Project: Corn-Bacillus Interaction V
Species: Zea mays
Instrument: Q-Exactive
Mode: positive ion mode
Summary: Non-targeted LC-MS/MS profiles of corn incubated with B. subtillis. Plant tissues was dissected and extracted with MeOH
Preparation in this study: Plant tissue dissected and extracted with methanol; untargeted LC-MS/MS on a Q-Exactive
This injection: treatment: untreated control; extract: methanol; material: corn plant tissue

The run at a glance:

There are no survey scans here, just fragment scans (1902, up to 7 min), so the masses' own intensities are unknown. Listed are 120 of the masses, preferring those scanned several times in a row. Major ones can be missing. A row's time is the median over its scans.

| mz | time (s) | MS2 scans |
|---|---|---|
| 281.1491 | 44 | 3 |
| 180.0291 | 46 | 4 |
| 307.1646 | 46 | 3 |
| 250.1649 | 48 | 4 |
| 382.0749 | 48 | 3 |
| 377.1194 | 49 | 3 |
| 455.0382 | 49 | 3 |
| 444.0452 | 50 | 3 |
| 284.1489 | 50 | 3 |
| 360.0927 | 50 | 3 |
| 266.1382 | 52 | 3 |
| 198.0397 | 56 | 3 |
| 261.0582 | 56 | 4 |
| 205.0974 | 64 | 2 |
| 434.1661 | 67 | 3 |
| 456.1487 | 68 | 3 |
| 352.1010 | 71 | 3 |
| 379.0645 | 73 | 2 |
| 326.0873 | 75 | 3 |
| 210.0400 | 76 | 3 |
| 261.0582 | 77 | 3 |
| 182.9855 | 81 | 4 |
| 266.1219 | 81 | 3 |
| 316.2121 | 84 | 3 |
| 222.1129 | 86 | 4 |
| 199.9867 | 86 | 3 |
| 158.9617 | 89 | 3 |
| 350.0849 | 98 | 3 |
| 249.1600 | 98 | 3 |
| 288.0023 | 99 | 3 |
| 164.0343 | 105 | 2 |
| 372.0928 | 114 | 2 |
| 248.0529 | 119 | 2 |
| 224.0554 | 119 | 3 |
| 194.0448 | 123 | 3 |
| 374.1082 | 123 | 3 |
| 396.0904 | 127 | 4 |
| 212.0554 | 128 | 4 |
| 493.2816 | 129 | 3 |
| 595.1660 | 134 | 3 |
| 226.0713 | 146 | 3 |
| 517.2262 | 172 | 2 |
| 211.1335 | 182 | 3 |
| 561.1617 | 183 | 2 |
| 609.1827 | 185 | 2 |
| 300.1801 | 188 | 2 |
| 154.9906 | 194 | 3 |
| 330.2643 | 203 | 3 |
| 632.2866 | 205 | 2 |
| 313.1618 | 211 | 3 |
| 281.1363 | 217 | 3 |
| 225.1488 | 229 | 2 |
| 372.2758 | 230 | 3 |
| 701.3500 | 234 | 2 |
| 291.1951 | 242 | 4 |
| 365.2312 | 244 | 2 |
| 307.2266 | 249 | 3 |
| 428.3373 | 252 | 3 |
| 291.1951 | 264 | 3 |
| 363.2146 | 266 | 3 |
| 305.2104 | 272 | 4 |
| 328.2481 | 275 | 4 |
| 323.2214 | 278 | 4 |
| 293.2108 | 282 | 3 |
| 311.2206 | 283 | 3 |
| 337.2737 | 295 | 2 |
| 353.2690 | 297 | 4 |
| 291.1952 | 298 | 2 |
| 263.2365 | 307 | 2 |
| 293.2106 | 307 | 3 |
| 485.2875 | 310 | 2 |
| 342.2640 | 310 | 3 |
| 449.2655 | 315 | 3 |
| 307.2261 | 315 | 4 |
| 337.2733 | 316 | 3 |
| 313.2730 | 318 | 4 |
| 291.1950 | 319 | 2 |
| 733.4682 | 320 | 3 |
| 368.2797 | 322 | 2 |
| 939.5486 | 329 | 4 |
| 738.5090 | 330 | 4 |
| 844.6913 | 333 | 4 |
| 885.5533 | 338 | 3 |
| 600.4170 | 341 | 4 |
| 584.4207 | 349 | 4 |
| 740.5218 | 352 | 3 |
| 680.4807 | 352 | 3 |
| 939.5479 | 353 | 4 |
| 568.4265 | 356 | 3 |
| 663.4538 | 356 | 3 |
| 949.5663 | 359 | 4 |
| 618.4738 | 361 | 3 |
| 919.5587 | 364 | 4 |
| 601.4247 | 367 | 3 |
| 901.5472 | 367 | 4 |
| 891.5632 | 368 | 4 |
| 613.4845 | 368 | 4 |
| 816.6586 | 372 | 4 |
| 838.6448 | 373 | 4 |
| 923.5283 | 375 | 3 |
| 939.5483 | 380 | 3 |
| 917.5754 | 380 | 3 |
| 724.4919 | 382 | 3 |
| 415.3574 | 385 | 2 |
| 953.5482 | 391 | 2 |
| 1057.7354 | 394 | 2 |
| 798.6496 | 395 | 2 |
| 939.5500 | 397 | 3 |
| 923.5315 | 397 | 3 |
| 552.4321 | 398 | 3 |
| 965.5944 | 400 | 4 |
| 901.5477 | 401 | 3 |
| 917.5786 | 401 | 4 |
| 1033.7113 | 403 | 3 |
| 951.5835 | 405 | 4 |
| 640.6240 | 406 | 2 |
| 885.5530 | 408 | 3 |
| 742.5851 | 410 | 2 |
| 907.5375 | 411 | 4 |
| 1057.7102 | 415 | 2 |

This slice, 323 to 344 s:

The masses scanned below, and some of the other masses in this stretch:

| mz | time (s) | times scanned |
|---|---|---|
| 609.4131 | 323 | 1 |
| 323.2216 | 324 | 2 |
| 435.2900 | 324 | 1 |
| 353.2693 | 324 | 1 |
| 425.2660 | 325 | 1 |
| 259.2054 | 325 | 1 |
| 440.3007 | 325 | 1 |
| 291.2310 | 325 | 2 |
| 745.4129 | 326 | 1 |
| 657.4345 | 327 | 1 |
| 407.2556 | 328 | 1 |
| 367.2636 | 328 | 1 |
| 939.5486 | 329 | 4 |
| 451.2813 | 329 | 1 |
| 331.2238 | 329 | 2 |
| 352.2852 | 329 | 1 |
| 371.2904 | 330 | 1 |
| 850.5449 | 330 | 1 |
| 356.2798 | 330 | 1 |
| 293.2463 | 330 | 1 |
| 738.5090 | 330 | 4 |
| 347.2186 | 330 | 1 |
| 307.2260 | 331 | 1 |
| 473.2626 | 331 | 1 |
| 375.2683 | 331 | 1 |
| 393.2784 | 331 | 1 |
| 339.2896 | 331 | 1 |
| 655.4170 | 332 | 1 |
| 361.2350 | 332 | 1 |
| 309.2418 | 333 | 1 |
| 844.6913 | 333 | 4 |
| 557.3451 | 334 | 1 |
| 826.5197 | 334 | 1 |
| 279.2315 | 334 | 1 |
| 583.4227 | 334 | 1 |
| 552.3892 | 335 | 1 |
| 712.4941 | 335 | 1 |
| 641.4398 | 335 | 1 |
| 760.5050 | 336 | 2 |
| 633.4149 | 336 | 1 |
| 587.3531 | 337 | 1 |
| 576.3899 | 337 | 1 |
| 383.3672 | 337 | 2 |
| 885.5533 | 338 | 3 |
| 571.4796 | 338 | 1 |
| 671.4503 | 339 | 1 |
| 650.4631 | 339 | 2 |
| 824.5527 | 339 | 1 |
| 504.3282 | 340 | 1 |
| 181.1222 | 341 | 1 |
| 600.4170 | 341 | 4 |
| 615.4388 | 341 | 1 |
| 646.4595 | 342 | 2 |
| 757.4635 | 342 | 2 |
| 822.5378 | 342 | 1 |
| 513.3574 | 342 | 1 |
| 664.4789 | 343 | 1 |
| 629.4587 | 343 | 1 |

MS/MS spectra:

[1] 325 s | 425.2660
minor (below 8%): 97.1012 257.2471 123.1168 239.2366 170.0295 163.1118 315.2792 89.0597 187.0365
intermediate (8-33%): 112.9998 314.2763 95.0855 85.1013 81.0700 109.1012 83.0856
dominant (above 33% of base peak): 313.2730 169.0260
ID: [M+H]+ of C20H41O7P; a weak lead is CCCCCCCCCCCCCCCC(=O)OCC(O)COP(=O)(O)OC or something close to it. Class: Glycerophospholipids.
Peak formulas, by exact mass: 313.2730 C19H37O3+ (CH5O4P lost); 257.2471 C16H33O2+ (C4H9O5P lost); 169.0260 C4H10O5P+; 123.1168 C9H15+; 112.9998 CH6O4P+; 109.1012 C8H13+; 97.1012 C7H13+; 95.0855 C7H11+; 85.1013 C6H13+; 83.0856 C6H11+; 81.0700 C6H9+

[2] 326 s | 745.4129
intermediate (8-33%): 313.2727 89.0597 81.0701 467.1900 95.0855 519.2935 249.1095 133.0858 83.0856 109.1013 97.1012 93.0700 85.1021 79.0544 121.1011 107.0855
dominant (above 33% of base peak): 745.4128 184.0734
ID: Low-mass fragments fit 109.1013 C8H13+, 107.0855 C8H11+, 97.1012 C7H13+, 95.0855 C7H11+, 93.0700 C7H9+, 89.0597 C4H9O2+, 85.1021 C6H13+, 83.0856 C6H11+, 81.0701 C6H9+, 79.0544 C6H7+. Possible markers: 89.0597 (polyethylene glycol unit). No formula scored well. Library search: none.

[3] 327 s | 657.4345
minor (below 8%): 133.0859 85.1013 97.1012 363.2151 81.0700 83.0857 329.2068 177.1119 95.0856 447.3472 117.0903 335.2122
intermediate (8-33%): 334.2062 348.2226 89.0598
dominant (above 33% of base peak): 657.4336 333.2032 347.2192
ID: Ion C37H62NaO8+, likely [M+Na]+ of C37H62O8; structure open.
Peak formulas, by exact mass: 657.4336 C37H62NaO8+ (precursor); 347.2192 C19H32NaO4+; 333.2032 C18H30NaO4+; 97.1012 C7H13+; 85.1013 C6H13+; 81.0700 C6H9+

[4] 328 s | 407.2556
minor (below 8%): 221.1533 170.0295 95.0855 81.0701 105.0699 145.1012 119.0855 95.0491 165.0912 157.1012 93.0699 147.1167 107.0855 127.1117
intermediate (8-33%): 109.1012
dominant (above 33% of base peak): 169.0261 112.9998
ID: Appears at about the same time as scan 1, and the two masses fit one molecule, C20H41O7P, as [M+H]+ there and [M+H-H2O]+ here. So this ion is probably C20H40O6P+.
Structure candidates, most likely first: CCCCCCCCCCCCCCCC(=O)OCC1COP(=O)(OC)O1 as [M+H]+ (in silico) 11%; CCCCCCCCCCCCCCCC(=O)OCC(O)COP(=O)(O)OC as [M+H-H2O]+ 6%; not listed 83%
Peak formulas, by exact mass: 221.1533 C14H21O2+; 169.0261 C4H10O5P+; 145.1012 C11H13+; 119.0855 C9H11+; 112.9998 CH6O4P+; 109.1012 C8H13+; 105.0699 C8H9+; 95.0855 C7H11+; 81.0701 C6H9+

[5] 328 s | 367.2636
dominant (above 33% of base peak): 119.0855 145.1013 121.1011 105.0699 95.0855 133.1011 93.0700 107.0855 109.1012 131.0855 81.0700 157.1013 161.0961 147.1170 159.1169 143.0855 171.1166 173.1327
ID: Composition C25H35O2+; not identified further. Class: Prenol lipids.
Structure candidates, most likely first: CC(C=O)=CC=CC=C(C)C=CC=C(C)C=CC1C(C)=CC(O)CC1(C)C as [M+H]+ 19%; CC(C=O)=CC=CC=C(C)C=CC=C(C)C=CC1(O)C(C)(C)CCCC1(C)O as [M+H-H2O]+ 8%; not listed 73%
Peak formulas, by exact mass: 173.1327 C13H17+ (C12H18O2 lost); 171.1166 C13H15+ (C12H20O2 lost); 161.0961 C11H13O+; 159.1169 C12H15+; 157.1013 C12H13+; 147.1170 C11H15+; 145.1013 C11H13+; 143.0855 C11H11+; 133.1011 C10H13+; 131.0855 C10H11+; 119.0855 C9H11+; 109.1012 C8H13+; 107.0855 C8H11+; 105.0699 C8H9+; 95.0855 C7H11+; 93.0700 C7H9+; 81.0700 C6H9+

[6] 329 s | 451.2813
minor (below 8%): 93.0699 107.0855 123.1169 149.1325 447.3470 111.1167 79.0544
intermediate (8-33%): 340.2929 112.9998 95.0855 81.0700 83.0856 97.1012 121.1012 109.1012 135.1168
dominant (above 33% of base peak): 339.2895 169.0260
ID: [M+H]+ of C22H43O7P; a weak lead is CCCCCCCCC=CCCCCCCCC(=O)OCC(O)COP(=O)(O)OC or something close to it. Class: Glycerophospholipids.
Peak formulas, by exact mass: 339.2895 C21H39O3+ (CH5O4P lost); 169.0260 C4H10O5P+; 149.1325 C11H17+; 135.1168 C10H15+; 123.1169 C9H15+; 112.9998 CH6O4P+; 109.1012 C8H13+; 107.0855 C8H11+; 97.1012 C7H13+; 95.0855 C7H11+; 93.0699 C7H9+; 83.0856 C6H11+; 81.0700 C6H9+

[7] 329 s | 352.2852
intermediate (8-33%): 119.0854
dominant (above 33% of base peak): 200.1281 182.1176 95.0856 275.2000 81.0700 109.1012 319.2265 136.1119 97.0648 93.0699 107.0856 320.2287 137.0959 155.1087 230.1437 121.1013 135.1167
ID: Tentative composition C21H38NO3+.
Peak formulas, by exact mass: 275.2000 C18H27O2+; 200.1281 C10H18NO3+ (C11H20 lost); 182.1176 C10H16NO2+ (C11H22O lost); 137.0959 C9H13O+; 136.1119 C9H14N+; 135.1167 C10H15+; 119.0854 C9H11+; 109.1012 C8H13+; 107.0856 C8H11+; 97.0648 C6H9O+; 95.0856 C7H11+; 93.0699 C7H9+; 81.0700 C6H9+

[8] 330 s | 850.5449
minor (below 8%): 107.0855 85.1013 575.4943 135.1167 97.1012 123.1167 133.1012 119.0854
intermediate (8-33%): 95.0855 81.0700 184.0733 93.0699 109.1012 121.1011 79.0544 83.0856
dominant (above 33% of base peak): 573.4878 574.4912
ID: phosphatidylinositol; PI 34:3; C43H77O13P; [M+NH4]+.
Peak formulas, by exact mass: 573.4878 C37H65O4+; 135.1167 C10H15+; 123.1167 C9H15+; 109.1012 C8H13+; 107.0855 C8H11+; 97.1012 C7H13+; 95.0855 C7H11+; 93.0699 C7H9+; 85.1013 C6H13+; 83.0856 C6H11+; 81.0700 C6H9+; 79.0544 C6H7+

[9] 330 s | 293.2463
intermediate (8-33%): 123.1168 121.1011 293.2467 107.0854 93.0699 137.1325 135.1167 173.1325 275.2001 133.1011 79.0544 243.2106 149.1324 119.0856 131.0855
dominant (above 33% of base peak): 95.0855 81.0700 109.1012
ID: Tentatively the lipid FA 18:3 methyl ester (C19H32O2, [M+H]+).
Peak formulas, by exact mass: 293.2467 C19H33O2+ (precursor); 243.2106 C18H27+; 149.1324 C11H17+ (C8H16O2 lost); 137.1325 C10H17+ (C9H16O2 lost); 135.1167 C10H15+ (C9H18O2 lost); 133.1011 C10H13+ (C9H20O2 lost); 131.0855 C10H11+; 123.1168 C9H15+ (C10H18O2 lost); 119.0856 C9H11+ (C10H22O2 lost); 109.1012 C8H13+ (C11H20O2 lost); 107.0854 C8H11+ (C11H22O2 lost); 95.0855 C7H11+ (C12H22O2 lost); 93.0699 C7H9+; 81.0700 C6H9+; 79.0544 C6H7+

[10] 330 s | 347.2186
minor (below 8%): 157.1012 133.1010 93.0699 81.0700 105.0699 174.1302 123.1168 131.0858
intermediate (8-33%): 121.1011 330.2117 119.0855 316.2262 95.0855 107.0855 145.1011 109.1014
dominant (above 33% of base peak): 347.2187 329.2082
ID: Ion C19H32NaO4+, likely [M+Na]+ of C19H32O4; structure open.
Peak formulas, by exact mass: 347.2187 C19H32NaO4+ (precursor); 329.2082 C19H30NaO3+ (H2O lost); 157.1012 C12H13+; 145.1011 C11H13+; 133.1010 C10H13+; 131.0858 C10H11+; 123.1168 C9H15+; 119.0855 C9H11+; 109.1014 C8H13+; 107.0855 C8H11+; 105.0699 C8H9+; 95.0855 C7H11+; 93.0699 C7H9+; 81.0700 C6H9+

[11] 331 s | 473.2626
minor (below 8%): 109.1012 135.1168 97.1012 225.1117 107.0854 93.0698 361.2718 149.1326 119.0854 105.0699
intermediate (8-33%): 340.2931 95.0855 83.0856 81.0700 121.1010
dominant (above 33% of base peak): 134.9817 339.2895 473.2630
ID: Elutes with scan 6, and the two masses fit one molecule, C22H43O7P, as [M+H]+ there and [M+Na]+ here. [M+Na]+ of C22H43O7P; a weak lead is CCCCCCCCC=CCCCCCCCC(=O)OCC(O)COP(=O)(O)OC or something close to it. Class: Glycerophospholipids.
Structure candidates for C22H43O7P [M+Na]+, most likely first: CCCCCCCCC=CCCCCCCCC(=O)OCC(O)COP(=O)(O)OC 36%; CCCCCCCCC=CCCCCCCCC(=O)OC(CO)COP(=O)(O)OC 16%; not listed 48%
Peak formulas, by exact mass: 473.2630 C22H43NaO7P+ (precursor); 361.2718 C21H38NaO3+ (CH5O4P lost); 339.2895 C21H39O3+ (CH4NaO4P lost); 225.1117 C12H17O4+; 135.1168 C10H15+; 134.9817 CH5NaO4P+; 109.1012 C8H13+; 107.0854 C8H11+; 97.1012 C7H13+; 95.0855 C7H11+; 93.0698 C7H9+; 83.0856 C6H11+; 81.0700 C6H9+

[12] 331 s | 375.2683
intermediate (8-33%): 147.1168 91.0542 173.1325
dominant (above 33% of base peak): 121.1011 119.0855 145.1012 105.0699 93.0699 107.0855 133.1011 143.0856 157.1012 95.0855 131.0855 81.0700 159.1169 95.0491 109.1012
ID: Tentative composition C27H35O+.
Structure candidates, most likely first: 3-hydroxy-10'-apo-alpha-carotenal, CC(C=CC=O)=CC=CC=C(C)C=CC=C(C)C=CC1C(C)=CC(O)CC1(C)C as [M+H-H2O]+ 13%; CC(C=CC=O)=CC=CC=C(C)C=CC=C(C)C=CC1C(C)=CC=CC1(C)C as [M+H]+ (in silico) 9%; not listed 78%
Peak formulas, by exact mass: 173.1325 C13H17+; 159.1169 C12H15+; 157.1012 C12H13+; 147.1168 C11H15+; 145.1012 C11H13+; 143.0856 C11H11+; 133.1011 C10H13+; 131.0855 C10H11+; 119.0855 C9H11+; 109.1012 C8H13+; 107.0855 C8H11+; 105.0699 C8H9+; 95.0855 C7H11+; 95.0491 C6H7O+; 93.0699 C7H9+; 91.0542 C7H7+; 81.0700 C6H9+

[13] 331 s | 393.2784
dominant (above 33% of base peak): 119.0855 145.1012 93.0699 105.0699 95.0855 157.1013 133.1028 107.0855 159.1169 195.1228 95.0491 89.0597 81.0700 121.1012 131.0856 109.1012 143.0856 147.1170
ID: Ion C27H37O2+, likely [M+H]+ of C27H36O2; structure open. Class: Prenol lipids.
Structure candidates for C27H36O2 [M+H]+, most likely first: 3-hydroxy-10'-apo-alpha-carotenal, CC(C=CC=O)=CC=CC=C(C)C=CC=C(C)C=CC1C(C)=CC(O)CC1(C)C 37%; not listed 63%
Peak formulas, by exact mass: 159.1169 C12H15+; 157.1013 C12H13+; 147.1170 C11H15+; 145.1012 C11H13+; 143.0856 C11H11+; 131.0856 C10H11+; 119.0855 C9H11+; 109.1012 C8H13+; 107.0855 C8H11+; 105.0699 C8H9+; 95.0855 C7H11+; 95.0491 C6H7O+; 93.0699 C7H9+; 81.0700 C6H9+

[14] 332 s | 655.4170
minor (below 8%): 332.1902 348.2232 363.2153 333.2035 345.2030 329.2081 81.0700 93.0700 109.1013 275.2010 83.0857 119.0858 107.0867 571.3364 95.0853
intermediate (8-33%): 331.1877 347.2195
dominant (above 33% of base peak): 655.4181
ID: Tentative composition C37H60NaO8+. Another ion of the same compound would help confirm this.
Peak formulas, by exact mass: 655.4181 C37H60NaO8+ (precursor); 347.2195 C19H32NaO4+; 345.2030 C19H30NaO4+; 333.2035 C18H30NaO4+; 331.1877 C18H28NaO4+; 329.2081 C19H30NaO3+; 275.2010 C18H27O2+; 119.0858 C9H11+; 109.1013 C8H13+; 95.0853 C7H11+; 93.0700 C7H9+; 83.0857 C6H11+; 81.0700 C6H9+

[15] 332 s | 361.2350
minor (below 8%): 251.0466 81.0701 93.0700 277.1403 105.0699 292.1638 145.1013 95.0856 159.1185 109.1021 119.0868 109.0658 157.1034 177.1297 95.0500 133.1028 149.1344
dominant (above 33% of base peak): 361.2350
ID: Tentative composition C20H34NaO4+.

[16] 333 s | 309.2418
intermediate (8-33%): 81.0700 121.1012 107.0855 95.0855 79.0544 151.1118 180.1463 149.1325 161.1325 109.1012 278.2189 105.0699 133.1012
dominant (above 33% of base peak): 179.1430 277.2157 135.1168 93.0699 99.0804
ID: Tentatively the lipid FA 18:3;O methyl ester (C19H32O3, [M+H]+).
Peak formulas, by exact mass: 277.2157 C18H29O2+ (CH4O lost); 179.1430 C12H19O+ (C7H14O2 lost); 161.1325 C12H17+ (C7H16O3 lost); 151.1118 C10H15O+ (C9H18O2 lost); 149.1325 C11H17+ (C8H16O3 lost); 135.1168 C10H15+ (C9H18O3 lost); 133.1012 C10H13+ (C9H20O3 lost); 109.1012 C8H13+; 107.0855 C8H11+; 105.0699 C8H9+; 99.0804 C6H11O+; 95.0855 C7H11+; 93.0699 C7H9+; 81.0700 C6H9+; 79.0544 C6H7+

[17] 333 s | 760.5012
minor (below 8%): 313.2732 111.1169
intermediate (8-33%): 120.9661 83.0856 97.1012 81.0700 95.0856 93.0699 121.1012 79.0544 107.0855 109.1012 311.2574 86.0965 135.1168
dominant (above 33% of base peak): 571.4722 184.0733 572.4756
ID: Low-mass fragments fit 135.1168 C10H15+, 111.1169 C8H15+, 109.1012 C8H13+, 107.0855 C8H11+, 97.1012 C7H13+, 95.0856 C7H11+, 93.0699 C7H9+, 86.0965 C5H12N+, 83.0856 C6H11+, 81.0700 C6H9+, 79.0544 C6H7+. No formula scored well. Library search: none.

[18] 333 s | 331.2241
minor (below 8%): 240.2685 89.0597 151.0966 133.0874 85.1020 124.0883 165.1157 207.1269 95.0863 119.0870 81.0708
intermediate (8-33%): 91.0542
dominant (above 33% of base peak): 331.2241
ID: Appears at about the same time as scan 16, and the two masses fit one molecule, C19H32O3, as [M+H]+ there and [M+Na]+ here. Tentatively the lipid FA 18:3;O methyl ester (C19H32O3, [M+Na]+). Another ion of the same compound would help confirm this.
Peak formulas, by exact mass: 331.2241 C19H32NaO3+ (precursor); 95.0863 C7H11+; 91.0542 C7H7+; 85.1020 C6H13+; 81.0708 C6H9+

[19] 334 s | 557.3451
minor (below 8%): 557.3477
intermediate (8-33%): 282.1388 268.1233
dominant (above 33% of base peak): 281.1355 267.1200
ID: Ion C31H50NaO7+, likely [M+Na]+ of C31H50O7; structure open. Another ion of the same compound would help confirm this.
Peak formulas, by exact mass: 557.3477 C31H50NaO7+ (precursor); 281.1355 C13H22NaO5+; 267.1200 C12H20NaO5+

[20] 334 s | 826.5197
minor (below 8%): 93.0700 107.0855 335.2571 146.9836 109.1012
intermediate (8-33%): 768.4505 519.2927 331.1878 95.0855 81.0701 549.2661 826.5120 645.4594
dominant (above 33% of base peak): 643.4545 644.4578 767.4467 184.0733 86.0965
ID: Ion C42H78NNaO11P+, likely [M+Na]+ of C42H78NO11P; structure open. Class: Glycerophospholipids.
Structure candidates for C42H78NO11P [M+Na]+, most likely first: CCCCCCCCCCCCCCCC(=O)OCC(COP(=O)([O-])OCC[N+](C)(C)C)OC(=O)CC=CCC1C(O)CC(O)C1C=CC(O)CCCCC 15%; CCCCCCCCCCCCCCCC(=O)OC(COC(=O)CC=CCC1C(O)CC(O)C1C=CC(O)CCCCC)COP(=O)([O-])OCC[N+](C)(C)C 5%; not listed 80%
Peak formulas, by exact mass: 826.5120 C42H78NNaO11P+ (precursor); 767.4467 C39H69NaO11P+ (C3H9N lost); 146.9836 C4H4O4P+; 109.1012 C8H13+; 107.0855 C8H11+; 95.0855 C7H11+; 93.0700 C7H9+; 86.0965 C5H12N+; 81.0701 C6H9+

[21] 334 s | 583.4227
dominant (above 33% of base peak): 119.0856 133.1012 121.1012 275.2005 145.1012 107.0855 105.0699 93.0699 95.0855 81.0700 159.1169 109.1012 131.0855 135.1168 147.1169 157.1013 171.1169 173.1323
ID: Low-mass fragments fit 173.1323 C13H17+, 171.1169 C13H15+, 159.1169 C12H15+, 157.1013 C12H13+, 147.1169 C11H15+, 145.1012 C11H13+, 135.1168 C10H15+, 133.1012 C10H13+, 131.0855 C10H11+, 119.0856 C9H11+, 109.1012 C8H13+, 107.0855 C8H11+, 105.0699 C8H9+, 95.0855 C7H11+, 93.0699 C7H9+, 81.0700 C6H9+. Tentative formulas, best first: C33H59O8+, score 0.32. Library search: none.

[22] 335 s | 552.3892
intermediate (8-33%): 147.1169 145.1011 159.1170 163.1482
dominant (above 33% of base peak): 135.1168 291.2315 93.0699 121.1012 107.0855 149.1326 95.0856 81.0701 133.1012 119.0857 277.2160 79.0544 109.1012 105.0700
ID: Appears at about the same time as scan 19, and the two masses fit one molecule, C31H50O7, as [M+Na]+ there and [M+NH4]+ here. So this ion is probably C31H54NO7+.
Peak formulas, by exact mass: 291.2315 C19H31O2+; 277.2160 C18H29O2+; 163.1482 C12H19+; 159.1170 C12H15+; 149.1326 C11H17+; 147.1169 C11H15+; 145.1011 C11H13+; 135.1168 C10H15+; 133.1012 C10H13+; 119.0857 C9H11+; 109.1012 C8H13+; 107.0855 C8H11+; 105.0700 C8H9+; 95.0856 C7H11+; 93.0699 C7H9+; 81.0701 C6H9+; 79.0544 C6H7+

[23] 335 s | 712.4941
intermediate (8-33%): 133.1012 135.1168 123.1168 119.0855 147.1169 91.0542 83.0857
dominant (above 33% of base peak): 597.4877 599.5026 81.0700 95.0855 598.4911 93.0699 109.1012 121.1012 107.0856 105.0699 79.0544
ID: Composition C39H71NO8P+; not identified further.
Peak formulas, by exact mass: 147.1169 C11H15+; 135.1168 C10H15+; 133.1012 C10H13+; 123.1168 C9H15+; 119.0855 C9H11+; 109.1012 C8H13+; 107.0856 C8H11+; 105.0699 C8H9+; 95.0855 C7H11+; 93.0699 C7H9+; 91.0542 C7H7+; 83.0857 C6H11+; 81.0700 C6H9+; 79.0544 C6H7+

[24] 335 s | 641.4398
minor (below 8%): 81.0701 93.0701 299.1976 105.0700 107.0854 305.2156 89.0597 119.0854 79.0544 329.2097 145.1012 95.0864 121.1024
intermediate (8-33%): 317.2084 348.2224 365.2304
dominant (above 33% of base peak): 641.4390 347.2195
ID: Ion C37H62NaO7+, likely [M+Na]+ of C37H62O7; structure open.
Peak formulas, by exact mass: 641.4390 C37H62NaO7+ (precursor); 347.2195 C19H32NaO4+; 317.2084 C18H30NaO3+; 299.1976 C18H28NaO2+; 145.1012 C11H13+; 119.0854 C9H11+; 107.0854 C8H11+; 105.0700 C8H9+; 95.0864 C7H11+; 93.0701 C7H9+; 81.0701 C6H9+; 79.0544 C6H7+

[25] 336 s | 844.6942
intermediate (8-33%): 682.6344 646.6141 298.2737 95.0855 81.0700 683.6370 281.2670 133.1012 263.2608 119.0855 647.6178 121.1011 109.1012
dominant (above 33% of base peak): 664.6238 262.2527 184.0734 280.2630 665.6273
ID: Low-mass fragments fit 133.1012 C10H13+, 119.0855 C9H11+, 109.1012 C8H13+, 95.0855 C7H11+, 81.0700 C6H9+. No formula scored well. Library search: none.

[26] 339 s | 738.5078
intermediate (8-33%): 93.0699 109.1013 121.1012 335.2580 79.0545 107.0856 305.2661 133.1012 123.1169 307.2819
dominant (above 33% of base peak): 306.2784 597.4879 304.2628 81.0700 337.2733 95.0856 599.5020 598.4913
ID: phosphatidylethanolamine; PE 36:5; C41H72NO8P; [M+H]+.
Peak formulas, by exact mass: 599.5020 C39H67O4+ (C2H6NO4P lost); 597.4879 C39H65O4+ (C2H8NO4P lost); 337.2733 C21H37O3+; 335.2580 C21H35O3+; 306.2784 C20H36NO+; 304.2628 C20H34NO+; 133.1012 C10H13+; 123.1169 C9H15+; 109.1013 C8H13+; 107.0856 C8H11+; 95.0856 C7H11+; 93.0699 C7H9+; 81.0700 C6H9+; 79.0545 C6H7+

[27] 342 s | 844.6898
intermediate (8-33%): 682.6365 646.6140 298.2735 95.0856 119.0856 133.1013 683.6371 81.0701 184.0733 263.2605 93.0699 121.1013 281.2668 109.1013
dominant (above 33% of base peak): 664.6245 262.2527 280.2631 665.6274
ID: Tentatively the lipid HexCer 42:1;O4 (C48H93NO10, [M+H]+).
Peak formulas, by exact mass: 683.6371 C46H83O3+; 682.6365 C42H84NO5+ (C6H10O5 lost); 665.6274 C46H81O2+; 664.6245 C42H82NO4+ (C6H12O6 lost); 646.6140 C42H80NO3+ (C6H14O7 lost); 298.2735 C18H36NO2+; 280.2631 C18H34NO+; 262.2527 C18H32N+; 133.1013 C10H13+; 119.0856 C9H11+; 109.1013 C8H13+; 95.0856 C7H11+; 93.0699 C7H9+; 81.0701 C6H9+

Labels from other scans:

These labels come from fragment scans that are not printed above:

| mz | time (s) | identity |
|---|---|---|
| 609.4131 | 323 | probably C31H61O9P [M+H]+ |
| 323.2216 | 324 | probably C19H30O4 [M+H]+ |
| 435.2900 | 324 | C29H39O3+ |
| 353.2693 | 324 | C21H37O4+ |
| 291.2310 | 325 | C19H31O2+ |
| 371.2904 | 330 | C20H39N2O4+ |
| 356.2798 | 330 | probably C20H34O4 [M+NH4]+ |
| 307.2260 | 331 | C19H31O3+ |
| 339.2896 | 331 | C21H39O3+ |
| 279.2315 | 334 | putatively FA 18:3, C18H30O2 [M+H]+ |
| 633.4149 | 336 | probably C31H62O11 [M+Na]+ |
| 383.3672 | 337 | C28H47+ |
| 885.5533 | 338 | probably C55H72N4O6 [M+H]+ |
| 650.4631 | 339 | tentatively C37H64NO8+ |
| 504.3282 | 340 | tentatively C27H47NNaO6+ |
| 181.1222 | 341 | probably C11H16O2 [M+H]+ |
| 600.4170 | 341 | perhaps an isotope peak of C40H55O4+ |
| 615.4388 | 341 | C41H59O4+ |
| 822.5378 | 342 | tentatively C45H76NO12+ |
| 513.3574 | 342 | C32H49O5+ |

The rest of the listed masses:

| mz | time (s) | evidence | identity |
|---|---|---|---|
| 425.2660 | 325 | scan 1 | tentatively CCCCCCCCCCCCCCCC(=O)OCC(O)COP(=O)(O)OC or an isomer, C20H41O7P [M+H]+ |
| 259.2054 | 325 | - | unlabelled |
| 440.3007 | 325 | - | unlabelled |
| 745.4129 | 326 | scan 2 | unlabelled |
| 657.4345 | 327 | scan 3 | probably C37H62O8 [M+Na]+ |
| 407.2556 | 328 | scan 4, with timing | probably [M+H-H2O]+ of the molecule that gives 425.2660 (tentatively CCCCCCCCCCCCCCCC(=O)OCC(O)COP(=O)(O)OC or an isomer) |
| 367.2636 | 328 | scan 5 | C25H35O2+ |
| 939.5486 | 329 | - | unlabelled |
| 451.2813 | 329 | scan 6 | tentatively CCCCCCCCC=CCCCCCCCC(=O)OCC(O)COP(=O)(O)OC or an isomer, C22H43O7P [M+H]+ |
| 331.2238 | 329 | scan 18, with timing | probably [M+Na]+ of the molecule that gives 309.2418 (tentatively FA 18:3;O methyl ester) |
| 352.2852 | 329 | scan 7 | tentatively C21H38NO3+ |
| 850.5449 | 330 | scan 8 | PI 34:3, C43H77O13P [M+NH4]+ |
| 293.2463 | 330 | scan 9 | tentatively FA 18:3 methyl ester, C19H32O2 [M+H]+ |
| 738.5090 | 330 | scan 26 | PE 36:5, C41H72NO8P [M+H]+ |
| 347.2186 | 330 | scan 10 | probably C19H32O4 [M+Na]+ |
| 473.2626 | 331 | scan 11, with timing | probably [M+Na]+ of the molecule that gives 451.2813 (tentatively CCCCCCCCC=CCCCCCCCC(=O)OCC(O)COP(=O)(O)OC or an isomer) |
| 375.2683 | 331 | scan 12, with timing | probably [M+H-H2O]+ of the molecule that gives 393.2784 (C27H36O2) |
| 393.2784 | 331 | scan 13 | probably C27H36O2 [M+H]+ |
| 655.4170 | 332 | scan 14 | tentatively C37H60NaO8+ |
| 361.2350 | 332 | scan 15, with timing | probably [M+Na]+ of the molecule that gives 356.2798 (C20H34O4) |
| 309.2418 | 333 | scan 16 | tentatively FA 18:3;O methyl ester, C19H32O3 [M+H]+ |
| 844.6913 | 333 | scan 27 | tentatively HexCer 42:1;O4, C48H93NO10 [M+H]+ |
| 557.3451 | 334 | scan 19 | probably C31H50O7 [M+Na]+ |
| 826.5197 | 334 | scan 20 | probably C42H78NO11P [M+Na]+ |
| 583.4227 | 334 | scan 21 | unlabelled |
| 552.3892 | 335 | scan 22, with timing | probably [M+NH4]+ of the molecule that gives 557.3451 (C31H50O7) |
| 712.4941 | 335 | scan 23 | C39H71NO8P+ |
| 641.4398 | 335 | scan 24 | probably C37H62O7 [M+Na]+ |
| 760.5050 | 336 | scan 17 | unlabelled |
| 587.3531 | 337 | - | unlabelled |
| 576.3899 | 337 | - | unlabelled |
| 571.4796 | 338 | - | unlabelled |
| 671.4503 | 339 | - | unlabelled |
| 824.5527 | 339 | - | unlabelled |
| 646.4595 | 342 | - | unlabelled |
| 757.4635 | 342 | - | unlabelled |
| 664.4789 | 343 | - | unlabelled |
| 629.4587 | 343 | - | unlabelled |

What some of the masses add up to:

- At 325 s, 2 masses probably come from one molecule, tentatively CCCCCCCCCCCCCCCC(=O)OCC(O)COP(=O)(O)OC or an isomer (C20H41O7P): 425.2660 [M+H]+ and 407.2556 [M+H-H2O]+.
- At 329 s, 2 masses probably come from one molecule, tentatively CCCCCCCCC=CCCCCCCCC(=O)OCC(O)COP(=O)(O)OC or an isomer (C22H43O7P): 451.2813 [M+H]+ and 473.2626 [M+Na]+.
- At 330 s, 2 masses probably come from one molecule, C20H34O4: 356.2798 [M+NH4]+ and 361.2350 [M+Na]+.
- At 331 s, 2 masses probably come from one molecule, C27H36O2: 393.2784 [M+H]+ and 375.2683 [M+H-H2O]+.
- At 333 s, 2 masses probably come from one molecule, tentatively FA 18:3;O methyl ester (C19H32O3): 309.2418 [M+H]+ and 331.2238 [M+Na]+.
- At 334 s, 2 masses probably come from one molecule, C31H50O7: 557.3451 [M+Na]+ and 552.3892 [M+NH4]+.